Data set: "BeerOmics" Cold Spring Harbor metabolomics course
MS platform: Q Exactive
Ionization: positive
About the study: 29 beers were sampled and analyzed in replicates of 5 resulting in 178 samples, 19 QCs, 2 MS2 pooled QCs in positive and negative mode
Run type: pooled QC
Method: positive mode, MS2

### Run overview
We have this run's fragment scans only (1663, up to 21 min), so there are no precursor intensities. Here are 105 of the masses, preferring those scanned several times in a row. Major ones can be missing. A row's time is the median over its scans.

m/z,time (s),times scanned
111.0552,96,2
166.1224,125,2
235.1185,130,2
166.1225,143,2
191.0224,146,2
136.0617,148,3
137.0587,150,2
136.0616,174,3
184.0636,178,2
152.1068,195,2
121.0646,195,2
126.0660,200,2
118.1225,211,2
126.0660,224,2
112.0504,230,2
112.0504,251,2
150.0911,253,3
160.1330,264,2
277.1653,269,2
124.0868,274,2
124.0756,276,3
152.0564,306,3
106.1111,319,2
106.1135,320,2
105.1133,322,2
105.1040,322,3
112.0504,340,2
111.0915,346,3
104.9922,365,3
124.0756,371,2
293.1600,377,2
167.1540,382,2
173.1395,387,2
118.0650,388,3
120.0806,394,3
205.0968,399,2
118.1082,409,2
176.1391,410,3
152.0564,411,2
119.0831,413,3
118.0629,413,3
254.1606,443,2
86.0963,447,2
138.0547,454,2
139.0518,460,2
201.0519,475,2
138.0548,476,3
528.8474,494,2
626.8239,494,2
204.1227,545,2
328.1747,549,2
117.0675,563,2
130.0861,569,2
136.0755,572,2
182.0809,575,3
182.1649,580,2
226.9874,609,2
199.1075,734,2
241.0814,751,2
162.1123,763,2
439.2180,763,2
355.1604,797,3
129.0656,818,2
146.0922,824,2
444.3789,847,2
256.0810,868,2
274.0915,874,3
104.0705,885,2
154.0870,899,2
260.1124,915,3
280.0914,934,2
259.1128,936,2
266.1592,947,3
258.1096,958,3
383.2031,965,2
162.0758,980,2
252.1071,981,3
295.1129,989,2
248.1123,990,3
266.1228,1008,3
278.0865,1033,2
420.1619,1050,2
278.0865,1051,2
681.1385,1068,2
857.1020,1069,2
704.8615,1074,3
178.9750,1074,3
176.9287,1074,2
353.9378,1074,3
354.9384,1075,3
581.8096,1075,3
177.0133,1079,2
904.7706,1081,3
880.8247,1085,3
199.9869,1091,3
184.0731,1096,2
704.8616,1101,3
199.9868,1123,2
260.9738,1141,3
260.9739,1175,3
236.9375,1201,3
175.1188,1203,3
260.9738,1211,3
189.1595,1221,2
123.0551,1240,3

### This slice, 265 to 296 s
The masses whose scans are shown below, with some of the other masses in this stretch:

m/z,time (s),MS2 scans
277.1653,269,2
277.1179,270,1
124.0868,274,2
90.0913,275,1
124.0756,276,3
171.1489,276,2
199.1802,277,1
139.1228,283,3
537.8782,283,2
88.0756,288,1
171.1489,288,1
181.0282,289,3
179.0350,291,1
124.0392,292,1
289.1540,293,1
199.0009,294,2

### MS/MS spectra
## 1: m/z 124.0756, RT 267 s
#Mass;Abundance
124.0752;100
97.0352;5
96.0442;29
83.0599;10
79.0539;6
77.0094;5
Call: Likely formula C7H9NO ([M+H]+, ion C7H10NO+). Estimated probability 0.90.
Peak assignments:
  79.0539: C6H7+ (CH3NO lost)
  96.0442: C5H6NO+ (C2H4 lost)
  124.0752: precursor
Candidates for C7H9NO [M+H]+, with the chance of each:
  2-ethoxypyridine, CCOc1ccccn1, p=0.23
  3-ethoxypyridine, CCOc1cccnc1, p=0.05
  something else, p=0.72

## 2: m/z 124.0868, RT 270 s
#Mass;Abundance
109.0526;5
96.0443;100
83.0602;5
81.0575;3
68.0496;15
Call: Likely formula C6H9N3 ([M+H]+, ion C6H10N3+).

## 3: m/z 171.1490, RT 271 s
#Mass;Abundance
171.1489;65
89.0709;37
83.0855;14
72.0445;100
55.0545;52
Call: Likely formula C9H18N2O ([M+H]+, ion C9H19N2O+). Estimated probability 0.98.
Peak assignments:
  55.0545: C4H7+
  72.0445: C3H6NO+ (C6H13N lost)
  83.0855: C6H11+ (C3H8N2O lost)
  89.0709: C3H9N2O+ (C6H10 lost)
  171.1489: precursor
Candidates for C9H18N2O [M+H]+, with the chance of each:
  3-Cyclohexyl-1,1-dimethylurea, CN(C)C(=O)NC1CCCCC1, p=0.26
  something else, p=0.74

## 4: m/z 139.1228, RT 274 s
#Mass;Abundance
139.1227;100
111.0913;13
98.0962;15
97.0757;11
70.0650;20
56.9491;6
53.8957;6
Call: Composition C8H15N2+; not identified further. Estimated probability 1.00.
Peak assignments:
  70.0650: C4H8N+ (C4H7N lost)
  97.0757: C5H9N2+ (C3H6 lost)
  98.0962: C6H12N+ (C2H3N lost)
  111.0913: C6H11N2+ (C2H4 lost)
  139.1227: precursor

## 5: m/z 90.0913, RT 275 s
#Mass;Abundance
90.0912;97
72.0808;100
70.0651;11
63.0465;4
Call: Likely formula C4H11NO ([M+H]+, ion C4H12NO+). Estimated probability 0.98.
Peak assignments:
  72.0808: C4H10N+ (H2O lost)
  90.0912: precursor
Candidates for C4H11NO [M+H]+, with the chance of each:
  Dimethylethanolamine, CN(C)CCO, p=0.39
  2-(ethylamino)ethanol, CCNCCO, p=0.08
  propan-2-yloxymethanamine, CC(C)OCN, p=0.07
  something else, p=0.46

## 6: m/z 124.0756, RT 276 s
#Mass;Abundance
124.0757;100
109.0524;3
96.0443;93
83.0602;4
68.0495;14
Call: Composition C7H10NO+; not identified further. Estimated probability 1.00.
Peak assignments:
  68.0495: C4H6N+ (C3H4O lost)
  96.0443: C5H6NO+ (C2H4 lost)
  124.0757: precursor

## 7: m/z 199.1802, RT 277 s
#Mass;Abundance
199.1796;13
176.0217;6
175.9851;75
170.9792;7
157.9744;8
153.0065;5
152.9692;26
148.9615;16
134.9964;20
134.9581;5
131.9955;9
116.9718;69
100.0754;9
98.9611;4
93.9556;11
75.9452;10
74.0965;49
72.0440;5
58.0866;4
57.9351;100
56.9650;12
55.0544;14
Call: Ion formula probably C11H23N2O+. The call may need more than this one scan. Some main peaks are unassigned, so the spectrum may be mixed.

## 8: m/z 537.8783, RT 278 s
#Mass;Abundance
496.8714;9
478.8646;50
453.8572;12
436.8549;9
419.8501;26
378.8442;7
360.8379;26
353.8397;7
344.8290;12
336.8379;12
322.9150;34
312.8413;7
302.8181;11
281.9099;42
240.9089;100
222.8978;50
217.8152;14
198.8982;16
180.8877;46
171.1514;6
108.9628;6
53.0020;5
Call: Reads as inorganic or metal-containing ion. Estimated probability 0.80.

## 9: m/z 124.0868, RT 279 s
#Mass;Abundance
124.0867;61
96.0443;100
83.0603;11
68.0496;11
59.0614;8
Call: Likely formula C6H9N3 ([M+H]+, ion C6H10N3+).

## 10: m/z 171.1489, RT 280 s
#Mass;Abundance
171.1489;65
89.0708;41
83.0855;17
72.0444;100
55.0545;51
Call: Likely formula C9H18N2O ([M+H]+, ion C9H19N2O+). Estimated probability 0.98.
Peak assignments:
  55.0545: C4H7+
  72.0444: C3H6NO+ (C6H13N lost)
  83.0855: C6H11+ (C3H8N2O lost)
  89.0708: C3H9N2O+ (C6H10 lost)
  171.1489: precursor
Candidates for C9H18N2O [M+H]+, with the chance of each:
  3-Cyclohexyl-1,1-dimethylurea, CN(C)C(=O)NC1CCCCC1, p=0.26
  something else, p=0.74

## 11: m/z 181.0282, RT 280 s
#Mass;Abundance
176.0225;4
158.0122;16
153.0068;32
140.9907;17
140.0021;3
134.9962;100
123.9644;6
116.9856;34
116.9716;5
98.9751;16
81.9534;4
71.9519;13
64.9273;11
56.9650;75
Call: Reads as calcium adduct ion (CaC6H9N2O2+). Estimated probability 0.56.

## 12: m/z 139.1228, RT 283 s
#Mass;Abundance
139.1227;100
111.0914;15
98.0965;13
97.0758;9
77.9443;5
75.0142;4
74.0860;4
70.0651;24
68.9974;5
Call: Composition C8H15N2+; not identified further. Estimated probability 0.99.
Peak assignments:
  70.0651: C4H8N+ (C4H7N lost)
  97.0758: C5H9N2+ (C3H6 lost)
  98.0965: C6H12N+ (C2H3N lost)
  111.0914: C6H11N2+ (C2H4 lost)
  139.1227: precursor

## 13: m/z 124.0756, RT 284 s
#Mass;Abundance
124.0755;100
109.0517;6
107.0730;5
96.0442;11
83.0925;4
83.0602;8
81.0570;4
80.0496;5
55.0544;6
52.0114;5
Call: Likely formula C7H9NO ([M+H]+, ion C7H10NO+). Estimated probability 0.92.
Peak assignments:
  55.0544: C4H7+ (C3H3NO lost)
  80.0496: C5H6N+ (C2H4O lost)
  96.0442: C5H6NO+ (C2H4 lost)
  107.0730: C7H9N+•
  109.0517: C6H7NO+•
  124.0755: precursor
Candidates for C7H9NO [M+H]+, with the chance of each:
  2-but-1-enyl-1,3-oxazole, CCC=Cc1ncco1, p=0.09
  2-ethylpyridin-3-ol, CCc1ncccc1O, p=0.05
  2-ethenyl-5-ethyl-1,3-oxazole, C=Cc1ncc(CC)o1, p=0.05
  something else, p=0.81

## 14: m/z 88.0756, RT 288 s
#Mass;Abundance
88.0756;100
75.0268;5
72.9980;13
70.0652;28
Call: Likely formula C4H9NO ([M+H]+, ion C4H10NO+). Estimated probability 0.97.
Peak assignments:
  70.0652: C4H8N+ (H2O lost)
  88.0756: precursor
Candidates for C4H9NO [M+H]+, with the chance of each:
  2-(1-Aziridinyl)ethanol, OCCN1CC1, p=0.29
  3-aminobut-3-en-2-ol, C=C(N)C(C)O, p=0.07
  (1-methylaziridin-2-yl)methanol, CN1CC1CO, p=0.04
  something else, p=0.60

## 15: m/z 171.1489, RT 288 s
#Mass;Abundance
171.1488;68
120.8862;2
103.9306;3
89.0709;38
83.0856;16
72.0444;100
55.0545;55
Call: [M+H]+ of C9H18N2O, probably 3-Cyclohexyl-1,1-dimethylurea, CN(C)C(=O)NC1CCCCC1. Estimated probability 0.71.
Peak assignments:
  55.0545: C4H7+
  72.0444: C3H6NO+ (C6H13N lost)
  83.0856: C6H11+ (piece *C1CCCCC1)
  89.0709: C3H9N2O+ (C6H10 lost)
  171.1488: precursor
Candidates for C9H18N2O [M+H]+, with the chance of each:
  3-Cyclohexyl-1,1-dimethylurea, CN(C)C(=O)NC1CCCCC1, p=0.71
  something else, p=0.29

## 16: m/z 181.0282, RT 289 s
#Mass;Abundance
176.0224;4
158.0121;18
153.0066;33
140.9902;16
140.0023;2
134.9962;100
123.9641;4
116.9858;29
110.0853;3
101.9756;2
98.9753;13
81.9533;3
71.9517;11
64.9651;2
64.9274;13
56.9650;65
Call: Reads as calcium adduct ion (CaC6H9N2O2+). Estimated probability 0.56.

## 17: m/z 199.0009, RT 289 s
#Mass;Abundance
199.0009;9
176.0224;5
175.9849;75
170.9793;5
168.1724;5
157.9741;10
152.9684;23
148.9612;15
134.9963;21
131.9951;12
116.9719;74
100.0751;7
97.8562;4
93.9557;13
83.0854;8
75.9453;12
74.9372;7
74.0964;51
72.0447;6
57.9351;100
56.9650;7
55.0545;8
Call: Reads as inorganic or metal-containing ion. Estimated probability 0.80.

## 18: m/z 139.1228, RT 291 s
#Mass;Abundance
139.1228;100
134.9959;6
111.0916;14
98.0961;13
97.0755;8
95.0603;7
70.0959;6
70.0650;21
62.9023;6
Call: Composition C8H15N2+; not identified further. Estimated probability 0.99.
Peak assignments:
  70.0650: C4H8N+ (C4H7N lost)
  95.0603: C5H7N2+ (C3H8 lost)
  97.0755: C5H9N2+ (C3H6 lost)
  98.0961: C6H12N+ (C2H3N lost)
  111.0916: C6H11N2+ (C2H4 lost)
  139.1228: precursor

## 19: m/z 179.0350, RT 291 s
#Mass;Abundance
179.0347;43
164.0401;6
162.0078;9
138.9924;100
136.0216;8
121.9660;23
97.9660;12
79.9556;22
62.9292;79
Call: Reads as inorganic or metal-containing ion. Estimated probability 0.80.

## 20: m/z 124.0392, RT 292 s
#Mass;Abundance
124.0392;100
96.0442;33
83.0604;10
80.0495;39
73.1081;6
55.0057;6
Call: [M+H]+ of C6H5NO2; a weak lead is nicotinic acid, O=C(O)c1cccnc1 or something close to it. Estimated probability 0.62.
Peak assignments:
  80.0495: C5H6N+ (CO2 lost)
  96.0442: C5H6NO+ (CO lost)
  124.0392: precursor
Candidates for C6H5NO2 [M+H]+, with the chance of each:
  nicotinic acid, O=C(O)c1cccnc1, p=0.44
  Isonicotinic acid, O=C(O)c1ccncc1, p=0.19
  something else, p=0.37

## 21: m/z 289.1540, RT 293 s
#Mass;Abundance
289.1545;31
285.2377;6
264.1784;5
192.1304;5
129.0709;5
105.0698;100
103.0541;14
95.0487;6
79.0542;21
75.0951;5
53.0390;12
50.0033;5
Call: Likely formula C16H20N2O3 ([M+H]+, ion C16H21N2O3+). Estimated probability 0.71.
Peak assignments:
  50.0033: C3N+
  53.0390: C4H5+
  79.0542: C6H7+
  95.0487: C6H7O+
  103.0541: C8H7+
  105.0698: C8H9+
  289.1545: precursor

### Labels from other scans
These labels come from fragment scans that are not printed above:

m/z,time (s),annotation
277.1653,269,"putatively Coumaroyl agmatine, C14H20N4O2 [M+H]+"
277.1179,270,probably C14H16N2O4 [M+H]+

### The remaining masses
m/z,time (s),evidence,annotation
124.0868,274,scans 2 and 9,probably C6H9N3 [M+H]+
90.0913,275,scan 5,probably C4H11NO [M+H]+
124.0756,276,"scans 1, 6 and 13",probably C7H9NO [M+H]+
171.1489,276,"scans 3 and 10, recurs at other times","probably C9H18N2O [M+H]+ (perhaps background, or a peak's tail)"
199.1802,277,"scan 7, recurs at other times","tentatively C11H23N2O+ (the spectrum may be mixed) (perhaps background, or a peak's tail)"
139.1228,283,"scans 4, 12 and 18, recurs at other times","C8H15N2+ (perhaps background, or a peak's tail)"
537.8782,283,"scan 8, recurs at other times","probably an inorganic or metal-containing ion (perhaps background, or a peak's tail)"
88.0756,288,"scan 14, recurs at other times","probably C4H9NO [M+H]+ (perhaps background, or a peak's tail)"
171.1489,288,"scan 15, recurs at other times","likely 3-Cyclohexyl-1,1-dimethylurea, C9H18N2O [M+H]+ (perhaps background, or a peak's tail)"
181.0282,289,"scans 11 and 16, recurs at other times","probably a calcium adduct ion (perhaps background, or a peak's tail)"
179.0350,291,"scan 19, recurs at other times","probably an inorganic or metal-containing ion (perhaps background, or a peak's tail)"
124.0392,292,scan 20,"tentatively nicotinic acid or an isomer, C6H5NO2 [M+H]+"
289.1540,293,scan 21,probably C16H20N2O3 [M+H]+
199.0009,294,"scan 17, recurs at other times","probably an inorganic or metal-containing ion (perhaps background, or a peak's tail)"